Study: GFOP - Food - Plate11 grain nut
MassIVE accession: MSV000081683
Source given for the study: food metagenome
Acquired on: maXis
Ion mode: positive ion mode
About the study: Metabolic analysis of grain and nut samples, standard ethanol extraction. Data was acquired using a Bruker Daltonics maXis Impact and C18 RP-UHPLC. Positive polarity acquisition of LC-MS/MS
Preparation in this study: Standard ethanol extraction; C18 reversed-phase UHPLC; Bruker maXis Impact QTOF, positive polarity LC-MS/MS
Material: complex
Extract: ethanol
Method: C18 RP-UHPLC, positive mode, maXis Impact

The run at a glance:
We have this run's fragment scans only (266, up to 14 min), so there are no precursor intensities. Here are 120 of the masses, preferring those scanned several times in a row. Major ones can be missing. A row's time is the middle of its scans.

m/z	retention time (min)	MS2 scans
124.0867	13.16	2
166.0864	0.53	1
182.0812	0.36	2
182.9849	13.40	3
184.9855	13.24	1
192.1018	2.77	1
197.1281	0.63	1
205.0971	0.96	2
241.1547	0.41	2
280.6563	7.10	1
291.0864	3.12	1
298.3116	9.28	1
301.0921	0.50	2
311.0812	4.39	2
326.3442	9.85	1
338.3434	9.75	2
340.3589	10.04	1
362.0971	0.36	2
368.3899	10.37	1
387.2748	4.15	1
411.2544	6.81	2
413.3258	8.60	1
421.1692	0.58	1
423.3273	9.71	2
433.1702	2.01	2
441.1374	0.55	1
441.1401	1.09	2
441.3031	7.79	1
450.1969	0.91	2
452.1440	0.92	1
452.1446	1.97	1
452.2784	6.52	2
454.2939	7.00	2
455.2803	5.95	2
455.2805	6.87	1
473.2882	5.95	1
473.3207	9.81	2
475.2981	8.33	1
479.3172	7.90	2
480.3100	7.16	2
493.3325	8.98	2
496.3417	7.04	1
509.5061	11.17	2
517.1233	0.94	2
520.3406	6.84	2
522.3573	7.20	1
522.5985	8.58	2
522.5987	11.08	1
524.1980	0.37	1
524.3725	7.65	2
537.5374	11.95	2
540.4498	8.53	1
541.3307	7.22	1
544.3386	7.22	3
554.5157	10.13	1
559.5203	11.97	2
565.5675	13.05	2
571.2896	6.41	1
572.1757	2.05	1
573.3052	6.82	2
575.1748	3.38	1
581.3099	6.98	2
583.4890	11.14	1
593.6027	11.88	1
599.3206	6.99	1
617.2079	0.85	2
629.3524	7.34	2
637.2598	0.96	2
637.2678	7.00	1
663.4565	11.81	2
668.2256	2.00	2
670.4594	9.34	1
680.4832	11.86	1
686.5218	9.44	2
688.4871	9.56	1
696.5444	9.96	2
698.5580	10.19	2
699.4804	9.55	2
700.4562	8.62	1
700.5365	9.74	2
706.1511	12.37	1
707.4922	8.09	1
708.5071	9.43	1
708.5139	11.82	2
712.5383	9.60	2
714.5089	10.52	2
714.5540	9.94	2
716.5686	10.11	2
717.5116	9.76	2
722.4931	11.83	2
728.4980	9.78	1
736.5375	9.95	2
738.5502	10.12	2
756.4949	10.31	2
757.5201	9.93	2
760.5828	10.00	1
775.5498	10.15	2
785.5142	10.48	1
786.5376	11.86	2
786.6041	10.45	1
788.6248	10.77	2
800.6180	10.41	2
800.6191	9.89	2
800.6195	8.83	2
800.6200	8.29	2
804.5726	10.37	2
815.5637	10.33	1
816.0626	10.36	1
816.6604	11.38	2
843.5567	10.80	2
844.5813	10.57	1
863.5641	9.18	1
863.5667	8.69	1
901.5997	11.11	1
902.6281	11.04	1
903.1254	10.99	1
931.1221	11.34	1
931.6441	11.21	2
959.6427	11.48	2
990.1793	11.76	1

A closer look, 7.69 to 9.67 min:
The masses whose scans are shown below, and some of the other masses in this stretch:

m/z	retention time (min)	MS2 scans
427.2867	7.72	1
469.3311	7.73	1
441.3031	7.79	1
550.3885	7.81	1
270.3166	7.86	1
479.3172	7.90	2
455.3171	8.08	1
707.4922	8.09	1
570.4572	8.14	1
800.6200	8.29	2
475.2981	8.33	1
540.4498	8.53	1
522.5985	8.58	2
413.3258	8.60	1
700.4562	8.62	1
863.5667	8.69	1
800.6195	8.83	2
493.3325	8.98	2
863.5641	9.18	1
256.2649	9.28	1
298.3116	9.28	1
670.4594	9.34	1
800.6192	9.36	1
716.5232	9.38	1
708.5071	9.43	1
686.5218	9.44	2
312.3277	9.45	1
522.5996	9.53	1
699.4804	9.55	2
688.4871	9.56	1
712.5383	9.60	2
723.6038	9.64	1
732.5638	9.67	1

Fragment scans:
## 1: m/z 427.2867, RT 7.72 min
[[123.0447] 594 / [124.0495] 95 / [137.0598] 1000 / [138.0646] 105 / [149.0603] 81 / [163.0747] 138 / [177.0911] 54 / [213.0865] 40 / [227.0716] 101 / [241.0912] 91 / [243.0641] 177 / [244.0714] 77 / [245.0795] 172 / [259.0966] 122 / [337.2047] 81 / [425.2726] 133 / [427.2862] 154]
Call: C27H39O4+; most likely C27H38O4 as [M+H]+. No structure assigned. (p = 0.93).
Candidates for C27H38O4 [M+H]+, with the chance of each:
  Cc1c(O)cc(CCCCCCCC=CCCCCCc2cc(O)cc(O)c2)cc1O (11%)
  COc1cc(O)cc(CCCCCCCCCC=CCCCc2cc(O)cc(O)c2)c1 (in silico) (3%)
  other (86%)

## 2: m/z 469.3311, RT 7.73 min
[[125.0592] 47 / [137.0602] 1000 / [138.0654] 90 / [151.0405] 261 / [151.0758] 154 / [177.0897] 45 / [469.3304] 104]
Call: [M+H]+ of C30H44O4; a weak lead is COc1cc(O)cc(CCCCCCCC=CCCCCCCCc2cc(O)c(C)c(O)c2)c1 or something close to it. (p = 0.51)

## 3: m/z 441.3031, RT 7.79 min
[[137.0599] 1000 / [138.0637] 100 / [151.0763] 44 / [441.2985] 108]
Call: C28H41O4+; most likely C28H40O4 as [M+H]+. No structure assigned. (p = 0.97).
Candidates for C28H40O4 [M+H]+, with the chance of each:
  COc1cc(O)cc(CCCCCC=CCCCCCCCc2cc(O)c(C)c(O)c2)c1 (20%)
  Cc1c(O)cc(CCCCCC=CCCCCCCCc2cc(O)c(C)c(O)c2)cc1O (9%)
  5-[16-(3,5-dihydroxyphenyl)hexadec-12-enyl]benzene-1,3-diol, Oc1cc(O)cc(CCCC=CCCCCCCCCCCCc2cc(O)cc(O)c2)c1 (5%)
  COc1cc(O)cc(CCCCCC=CCCCCCCCc2cc(O)cc(OC)c2)c1 (in silico) (3%)
  other (63%)

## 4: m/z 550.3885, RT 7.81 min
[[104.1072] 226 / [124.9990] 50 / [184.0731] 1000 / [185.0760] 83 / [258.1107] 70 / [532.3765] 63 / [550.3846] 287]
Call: Fragment formulas: 532.3765 C28H55NO6P+, 184.0731 C5H15NO4P+, 124.9990 C2H6O4P+, 104.1072 C5H14NO+. [M+H]+ of LPC 20:1, C28H56NO7P (rule-based lipid annotation).

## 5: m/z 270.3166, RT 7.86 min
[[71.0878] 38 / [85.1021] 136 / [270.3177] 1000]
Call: The ion is C18H40N+. (p = 1.00)

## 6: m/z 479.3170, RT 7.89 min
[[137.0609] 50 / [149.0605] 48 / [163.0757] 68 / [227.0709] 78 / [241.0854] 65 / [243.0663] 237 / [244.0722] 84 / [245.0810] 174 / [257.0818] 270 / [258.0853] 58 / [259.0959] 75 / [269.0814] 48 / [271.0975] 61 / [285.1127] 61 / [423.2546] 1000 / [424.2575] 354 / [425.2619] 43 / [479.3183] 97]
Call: The ion is C31H43O4+. (p = 0.99)

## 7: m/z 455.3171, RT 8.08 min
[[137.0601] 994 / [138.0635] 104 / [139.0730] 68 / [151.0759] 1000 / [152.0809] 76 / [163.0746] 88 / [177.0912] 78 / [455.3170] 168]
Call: The ion is C29H43O4+. (p = 0.99)

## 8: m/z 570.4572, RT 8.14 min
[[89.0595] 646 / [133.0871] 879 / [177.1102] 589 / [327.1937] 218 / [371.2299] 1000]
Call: The ion is C29H64NO9+. This scan alone may not settle the call.

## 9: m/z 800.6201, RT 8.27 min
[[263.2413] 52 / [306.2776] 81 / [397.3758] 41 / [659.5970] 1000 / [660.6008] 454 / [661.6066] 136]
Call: Lipid: PE 40:2 (C45H86NO8P, [M+H]+).

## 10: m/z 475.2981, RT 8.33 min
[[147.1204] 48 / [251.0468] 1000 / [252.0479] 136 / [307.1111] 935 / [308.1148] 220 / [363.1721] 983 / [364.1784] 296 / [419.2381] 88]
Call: C28H44O4P+; most likely C28H43O4P as [M+H]+. No structure assigned. (p = 0.90)

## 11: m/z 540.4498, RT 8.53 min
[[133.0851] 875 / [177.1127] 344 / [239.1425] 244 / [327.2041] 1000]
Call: C28H62NO8+; most likely C28H58O8 as [M+NH4]+. No structure assigned.

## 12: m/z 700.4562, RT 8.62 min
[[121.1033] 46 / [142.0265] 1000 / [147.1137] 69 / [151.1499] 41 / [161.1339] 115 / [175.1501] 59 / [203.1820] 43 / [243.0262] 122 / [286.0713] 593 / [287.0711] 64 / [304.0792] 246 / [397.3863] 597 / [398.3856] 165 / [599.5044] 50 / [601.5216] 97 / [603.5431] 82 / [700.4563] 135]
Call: C37H67NO9P+; most likely C37H66NO9P as [M+H]+. No structure assigned. (p = 0.85).
Candidates for C37H66NO9P [M+H]+, with the chance of each:
  CCC(CCC(C)C1CCC2C3CC=C4CC(OC5OC(COP(=O)(O)OCCN)C(O)C(O)C5O)CCC4(C)C3CCC12C)C(C)C (in silico) (23%)
  other (77%)

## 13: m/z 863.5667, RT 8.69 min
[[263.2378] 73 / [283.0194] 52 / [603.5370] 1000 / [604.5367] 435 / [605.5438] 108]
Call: Fragments: 603.5370 C39H71O4+, 283.0194 C8H12O9P+, 263.2378 C18H31O+. C45H84O13P+; most likely C45H83O13P as [M+H]+. No structure assigned. (p = 0.98)

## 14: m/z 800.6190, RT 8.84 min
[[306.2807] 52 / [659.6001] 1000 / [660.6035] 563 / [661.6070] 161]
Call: Assigned product ions: 660.6035 C39H83NO4P+, 659.6001 C43H79O4+. [M+H]+ of PE 40:2, C45H86NO8P (rule-based lipid annotation). Only the total of carbons and double bonds is known.

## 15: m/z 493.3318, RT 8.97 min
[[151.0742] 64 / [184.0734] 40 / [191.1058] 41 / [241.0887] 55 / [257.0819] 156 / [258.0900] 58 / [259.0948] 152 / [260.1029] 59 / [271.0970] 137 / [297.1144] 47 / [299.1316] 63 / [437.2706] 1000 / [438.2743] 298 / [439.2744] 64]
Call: Peaks explained: 437.2706 C28H37O4+, 271.0970 C16H15O4+, 259.0948 C15H15O4+, 257.0819 C15H13O4+. The ion is C32H45O4+. (p = 0.99)

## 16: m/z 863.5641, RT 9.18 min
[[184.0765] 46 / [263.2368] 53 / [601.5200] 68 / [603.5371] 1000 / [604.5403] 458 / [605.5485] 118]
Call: Fragments: 605.5485 C39H73O4+, 603.5371 C39H71O4+. C45H84O13P+; most likely C45H83O13P as [M+H]+. No structure assigned. (p = 0.98)

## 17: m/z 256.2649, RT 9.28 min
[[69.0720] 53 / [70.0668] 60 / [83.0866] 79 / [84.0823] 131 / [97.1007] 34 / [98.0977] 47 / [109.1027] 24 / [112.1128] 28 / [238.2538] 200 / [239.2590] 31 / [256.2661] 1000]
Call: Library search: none. No confident formula. Neutral losses: H2O to 238.2538. By mass alone: 112.1128 C7H14N+, 97.1007 C7H13+, 83.0866 C6H11+.

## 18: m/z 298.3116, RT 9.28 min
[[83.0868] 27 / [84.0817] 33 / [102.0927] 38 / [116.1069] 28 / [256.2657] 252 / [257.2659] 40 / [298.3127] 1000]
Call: The ion is C19H40NO+. This scan alone may not settle the call.

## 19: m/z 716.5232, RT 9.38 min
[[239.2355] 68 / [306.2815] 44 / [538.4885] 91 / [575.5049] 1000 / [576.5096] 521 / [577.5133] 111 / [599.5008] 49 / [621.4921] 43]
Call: Assigned product ions: 576.5096 C33H71NO4P+, 575.5049 C37H67O4+, 239.2355 C16H31O+. Lipid: PE 34:2 (C39H74NO8P, [M+H]+).

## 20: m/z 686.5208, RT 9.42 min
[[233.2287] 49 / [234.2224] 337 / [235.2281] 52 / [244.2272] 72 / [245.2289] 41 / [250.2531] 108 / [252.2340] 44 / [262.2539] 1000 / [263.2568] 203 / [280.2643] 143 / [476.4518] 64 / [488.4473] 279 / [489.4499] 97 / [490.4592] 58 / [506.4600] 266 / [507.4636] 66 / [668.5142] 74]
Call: A weak lead: HexCer 32:2;O3, C38H71NO9, [M+H]+. (p = 0.61)

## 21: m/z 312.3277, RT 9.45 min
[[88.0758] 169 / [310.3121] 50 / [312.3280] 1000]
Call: C20H42NO+; most likely C20H41NO as [M+H]+. No structure assigned. (p = 0.82).
Candidates for C20H41NO [M+H]+, with the chance of each:
  4-hexadecylmorpholine, CCCCCCCCCCCCCCCCN1CCOCC1 (34%)
  other (66%)

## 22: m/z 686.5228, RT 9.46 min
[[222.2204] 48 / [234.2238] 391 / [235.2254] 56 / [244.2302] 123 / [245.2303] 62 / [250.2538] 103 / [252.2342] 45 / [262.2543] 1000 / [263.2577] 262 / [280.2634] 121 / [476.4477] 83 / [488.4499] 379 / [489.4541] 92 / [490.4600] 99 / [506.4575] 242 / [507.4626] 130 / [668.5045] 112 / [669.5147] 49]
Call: Fragments: 506.4575 C32H60NO3+, 262.2543 C18H32N+. A weak lead: HexCer 32:2;O3, C38H71NO9, [M+H]+. (p = 0.61)

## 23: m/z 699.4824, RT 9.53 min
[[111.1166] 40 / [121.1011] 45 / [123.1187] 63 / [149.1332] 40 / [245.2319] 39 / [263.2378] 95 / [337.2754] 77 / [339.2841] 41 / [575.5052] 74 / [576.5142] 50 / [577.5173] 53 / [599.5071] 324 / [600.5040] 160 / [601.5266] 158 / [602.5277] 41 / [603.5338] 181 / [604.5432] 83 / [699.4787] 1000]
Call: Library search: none. No confident formula. By mass alone: 149.1332 C11H17+, 121.1011 C9H13+, 111.1166 C8H15+.

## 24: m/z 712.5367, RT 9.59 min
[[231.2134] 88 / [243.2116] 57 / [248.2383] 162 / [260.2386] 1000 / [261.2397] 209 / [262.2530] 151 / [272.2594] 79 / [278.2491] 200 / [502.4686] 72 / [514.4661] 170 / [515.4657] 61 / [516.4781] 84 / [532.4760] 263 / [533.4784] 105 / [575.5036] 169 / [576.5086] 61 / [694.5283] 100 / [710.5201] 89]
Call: Peaks explained: 532.4760 C34H62NO3+, 260.2386 C18H30N+. A weak lead: HexCer 34:3;O3, C40H73NO9, [M+H]+. (p = 0.59)

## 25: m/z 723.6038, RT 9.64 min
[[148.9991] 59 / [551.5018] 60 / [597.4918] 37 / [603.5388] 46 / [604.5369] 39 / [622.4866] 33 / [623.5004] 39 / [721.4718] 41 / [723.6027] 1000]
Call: Tentative composition C44H80N2NaO4+. This ion alone may not settle the call. (p = 0.73)

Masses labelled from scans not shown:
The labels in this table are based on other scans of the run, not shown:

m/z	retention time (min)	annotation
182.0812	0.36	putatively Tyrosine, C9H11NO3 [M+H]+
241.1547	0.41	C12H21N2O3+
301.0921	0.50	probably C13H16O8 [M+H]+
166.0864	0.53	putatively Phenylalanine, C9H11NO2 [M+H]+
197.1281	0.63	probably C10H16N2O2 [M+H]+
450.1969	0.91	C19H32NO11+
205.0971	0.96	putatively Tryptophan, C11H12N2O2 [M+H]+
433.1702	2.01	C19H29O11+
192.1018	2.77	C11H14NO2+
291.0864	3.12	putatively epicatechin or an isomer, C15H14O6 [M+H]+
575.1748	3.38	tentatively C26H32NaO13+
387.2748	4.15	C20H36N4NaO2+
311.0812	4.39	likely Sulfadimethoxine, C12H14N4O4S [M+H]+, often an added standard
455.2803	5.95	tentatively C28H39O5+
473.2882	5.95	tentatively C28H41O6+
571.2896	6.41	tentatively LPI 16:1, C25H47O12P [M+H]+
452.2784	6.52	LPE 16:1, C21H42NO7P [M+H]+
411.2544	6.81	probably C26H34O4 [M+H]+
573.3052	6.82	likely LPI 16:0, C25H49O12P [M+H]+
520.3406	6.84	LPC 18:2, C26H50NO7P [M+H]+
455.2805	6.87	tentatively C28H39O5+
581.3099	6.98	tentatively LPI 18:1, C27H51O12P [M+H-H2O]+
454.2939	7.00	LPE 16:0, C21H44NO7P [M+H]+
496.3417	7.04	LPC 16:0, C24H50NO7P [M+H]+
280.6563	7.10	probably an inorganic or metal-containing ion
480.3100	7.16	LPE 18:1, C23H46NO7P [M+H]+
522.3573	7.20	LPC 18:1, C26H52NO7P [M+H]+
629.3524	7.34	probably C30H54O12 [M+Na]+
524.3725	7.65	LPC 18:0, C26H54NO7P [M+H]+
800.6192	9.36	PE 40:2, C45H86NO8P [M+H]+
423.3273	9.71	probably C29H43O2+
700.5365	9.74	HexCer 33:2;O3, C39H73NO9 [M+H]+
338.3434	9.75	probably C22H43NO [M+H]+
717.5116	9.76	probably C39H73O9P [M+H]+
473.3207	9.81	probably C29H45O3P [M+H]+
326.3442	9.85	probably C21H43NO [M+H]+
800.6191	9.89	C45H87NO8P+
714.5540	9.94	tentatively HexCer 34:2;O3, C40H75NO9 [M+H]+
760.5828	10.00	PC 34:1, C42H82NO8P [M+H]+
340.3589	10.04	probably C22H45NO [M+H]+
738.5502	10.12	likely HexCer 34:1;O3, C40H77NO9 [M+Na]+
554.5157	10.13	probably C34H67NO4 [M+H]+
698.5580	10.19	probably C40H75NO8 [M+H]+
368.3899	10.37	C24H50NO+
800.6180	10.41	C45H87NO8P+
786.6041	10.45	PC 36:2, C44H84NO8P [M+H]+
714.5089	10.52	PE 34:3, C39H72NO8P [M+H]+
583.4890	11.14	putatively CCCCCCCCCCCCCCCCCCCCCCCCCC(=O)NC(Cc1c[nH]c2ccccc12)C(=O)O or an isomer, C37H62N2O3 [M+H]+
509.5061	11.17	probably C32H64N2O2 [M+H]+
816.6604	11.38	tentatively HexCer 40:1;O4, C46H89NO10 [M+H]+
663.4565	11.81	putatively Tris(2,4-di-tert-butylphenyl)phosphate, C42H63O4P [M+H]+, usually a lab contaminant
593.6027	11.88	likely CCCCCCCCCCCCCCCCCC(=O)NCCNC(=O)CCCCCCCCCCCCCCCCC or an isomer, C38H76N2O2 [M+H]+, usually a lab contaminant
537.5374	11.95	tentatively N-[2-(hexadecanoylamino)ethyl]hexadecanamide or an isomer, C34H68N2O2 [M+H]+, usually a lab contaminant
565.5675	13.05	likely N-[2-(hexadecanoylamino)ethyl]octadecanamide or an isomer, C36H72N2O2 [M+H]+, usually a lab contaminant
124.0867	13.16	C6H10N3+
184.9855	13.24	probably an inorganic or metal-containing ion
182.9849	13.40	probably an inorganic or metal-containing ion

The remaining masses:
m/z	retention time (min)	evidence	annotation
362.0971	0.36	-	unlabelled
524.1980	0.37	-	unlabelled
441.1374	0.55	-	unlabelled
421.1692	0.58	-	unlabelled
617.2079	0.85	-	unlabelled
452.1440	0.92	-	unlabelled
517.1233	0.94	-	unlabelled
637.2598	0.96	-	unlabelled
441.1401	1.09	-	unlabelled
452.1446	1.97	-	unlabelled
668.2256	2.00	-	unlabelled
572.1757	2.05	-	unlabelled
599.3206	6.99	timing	probably [M+H]+ of the molecule that gives 581.3099 (tentatively LPI 18:1)
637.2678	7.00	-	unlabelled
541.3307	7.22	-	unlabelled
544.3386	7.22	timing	probably [M+Na]+ of the molecule that gives 522.3573 (LPC 18:1)
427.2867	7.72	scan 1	probably C27H38O4 [M+H]+
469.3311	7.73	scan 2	tentatively COc1cc(O)cc(CCCCCCCC=CCCCCCCCc2cc(O)c(C)c(O)c2)c1 or an isomer, C30H44O4 [M+H]+
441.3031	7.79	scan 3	probably C28H40O4 [M+H]+
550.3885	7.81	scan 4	LPC 20:1, C28H56NO7P [M+H]+
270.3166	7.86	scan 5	C18H40N+
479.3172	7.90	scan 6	C31H43O4+
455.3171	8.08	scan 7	C29H43O4+
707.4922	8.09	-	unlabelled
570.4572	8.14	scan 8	probably C29H64NO9+
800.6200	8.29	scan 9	PE 40:2, C45H86NO8P [M+H]+
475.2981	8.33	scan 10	probably C28H43O4P [M+H]+
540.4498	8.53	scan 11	probably C28H58O8 [M+NH4]+
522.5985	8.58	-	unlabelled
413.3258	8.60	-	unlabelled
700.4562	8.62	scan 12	probably C37H66NO9P [M+H]+
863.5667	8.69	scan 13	probably C45H83O13P [M+H]+
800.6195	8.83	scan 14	PE 40:2, C45H86NO8P [M+H]+
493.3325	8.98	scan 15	C32H45O4+
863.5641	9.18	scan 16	probably C45H83O13P [M+H]+
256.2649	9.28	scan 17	unlabelled
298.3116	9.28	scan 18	probably C19H40NO+
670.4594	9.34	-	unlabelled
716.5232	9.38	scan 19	PE 34:2, C39H74NO8P [M+H]+
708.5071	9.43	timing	probably [M+Na]+ of the molecule that gives 686.5218 (tentatively HexCer 32:2;O3)
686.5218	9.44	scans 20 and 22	tentatively HexCer 32:2;O3, C38H71NO9 [M+H]+
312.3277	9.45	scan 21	probably C20H41NO [M+H]+
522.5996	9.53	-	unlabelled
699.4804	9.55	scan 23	unlabelled
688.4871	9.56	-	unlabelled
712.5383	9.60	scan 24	tentatively HexCer 34:3;O3, C40H73NO9 [M+H]+
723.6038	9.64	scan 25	tentatively C44H80N2NaO4+
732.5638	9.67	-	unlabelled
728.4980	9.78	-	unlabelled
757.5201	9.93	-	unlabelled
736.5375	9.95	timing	probably [M+Na]+ of the molecule that gives 714.5540 (tentatively HexCer 34:2;O3)
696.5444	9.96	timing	probably [M+H-H2O]+ of the molecule that gives 714.5540 (tentatively HexCer 34:2;O3)
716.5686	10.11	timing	probably [M+H]+ of the molecule that gives 738.5502 (likely HexCer 34:1;O3)
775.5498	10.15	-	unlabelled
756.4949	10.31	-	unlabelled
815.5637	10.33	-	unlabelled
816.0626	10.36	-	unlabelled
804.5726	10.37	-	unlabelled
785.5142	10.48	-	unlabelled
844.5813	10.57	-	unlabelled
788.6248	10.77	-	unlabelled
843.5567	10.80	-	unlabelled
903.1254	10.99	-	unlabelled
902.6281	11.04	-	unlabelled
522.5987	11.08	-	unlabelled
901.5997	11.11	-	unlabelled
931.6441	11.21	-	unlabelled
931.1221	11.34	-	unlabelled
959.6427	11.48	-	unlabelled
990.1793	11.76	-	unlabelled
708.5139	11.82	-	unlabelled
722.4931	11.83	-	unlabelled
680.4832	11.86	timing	probably [M+NH4]+ of the molecule that gives 663.4565 (putatively Tris(2,4-di-tert-butylphenyl)phosphate), usually a lab contaminant
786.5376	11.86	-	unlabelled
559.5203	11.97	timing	probably [M+Na]+ of the molecule that gives 537.5374 (tentatively N-[2-(hexadecanoylamino)ethyl]hexadecanamide or an isomer), usually a lab contaminant
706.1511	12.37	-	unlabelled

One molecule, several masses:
- At 6.98 min, 2 masses probably come from one molecule, tentatively LPI 18:1 (C27H51O12P): 581.3099 [M+H-H2O]+ and 599.3206 [M+H]+.
- At 7.20 min, 2 masses probably come from one molecule, LPC 18:1 (C26H52NO7P): 522.3573 [M+H]+ and 544.3386 [M+Na]+.
- At 9.44 min, 2 masses probably come from one molecule, tentatively HexCer 32:2;O3 (C38H71NO9): 686.5218 [M+H]+ and 708.5071 [M+Na]+.
- At 9.94 min, 3 masses probably come from one molecule, tentatively HexCer 34:2;O3 (C40H75NO9): 714.5540 [M+H]+, 736.5375 [M+Na]+ and 696.5444 [M+H-H2O]+.
- At 10.12 min, 2 masses probably come from one molecule, likely HexCer 34:1;O3 (C40H77NO9): 738.5502 [M+Na]+ and 716.5686 [M+H]+.
- At 11.81 min, 2 masses probably come from one molecule, putatively Tris(2,4-di-tert-butylphenyl)phosphate (C42H63O4P), usually a lab contaminant: 663.4565 [M+H]+ and 680.4832 [M+NH4]+.
- At 11.95 min, 2 masses probably come from one molecule, tentatively N-[2-(hexadecanoylamino)ethyl]hexadecanamide or an isomer (C34H68N2O2), usually a lab contaminant: 537.5374 [M+H]+ and 559.5203 [M+Na]+.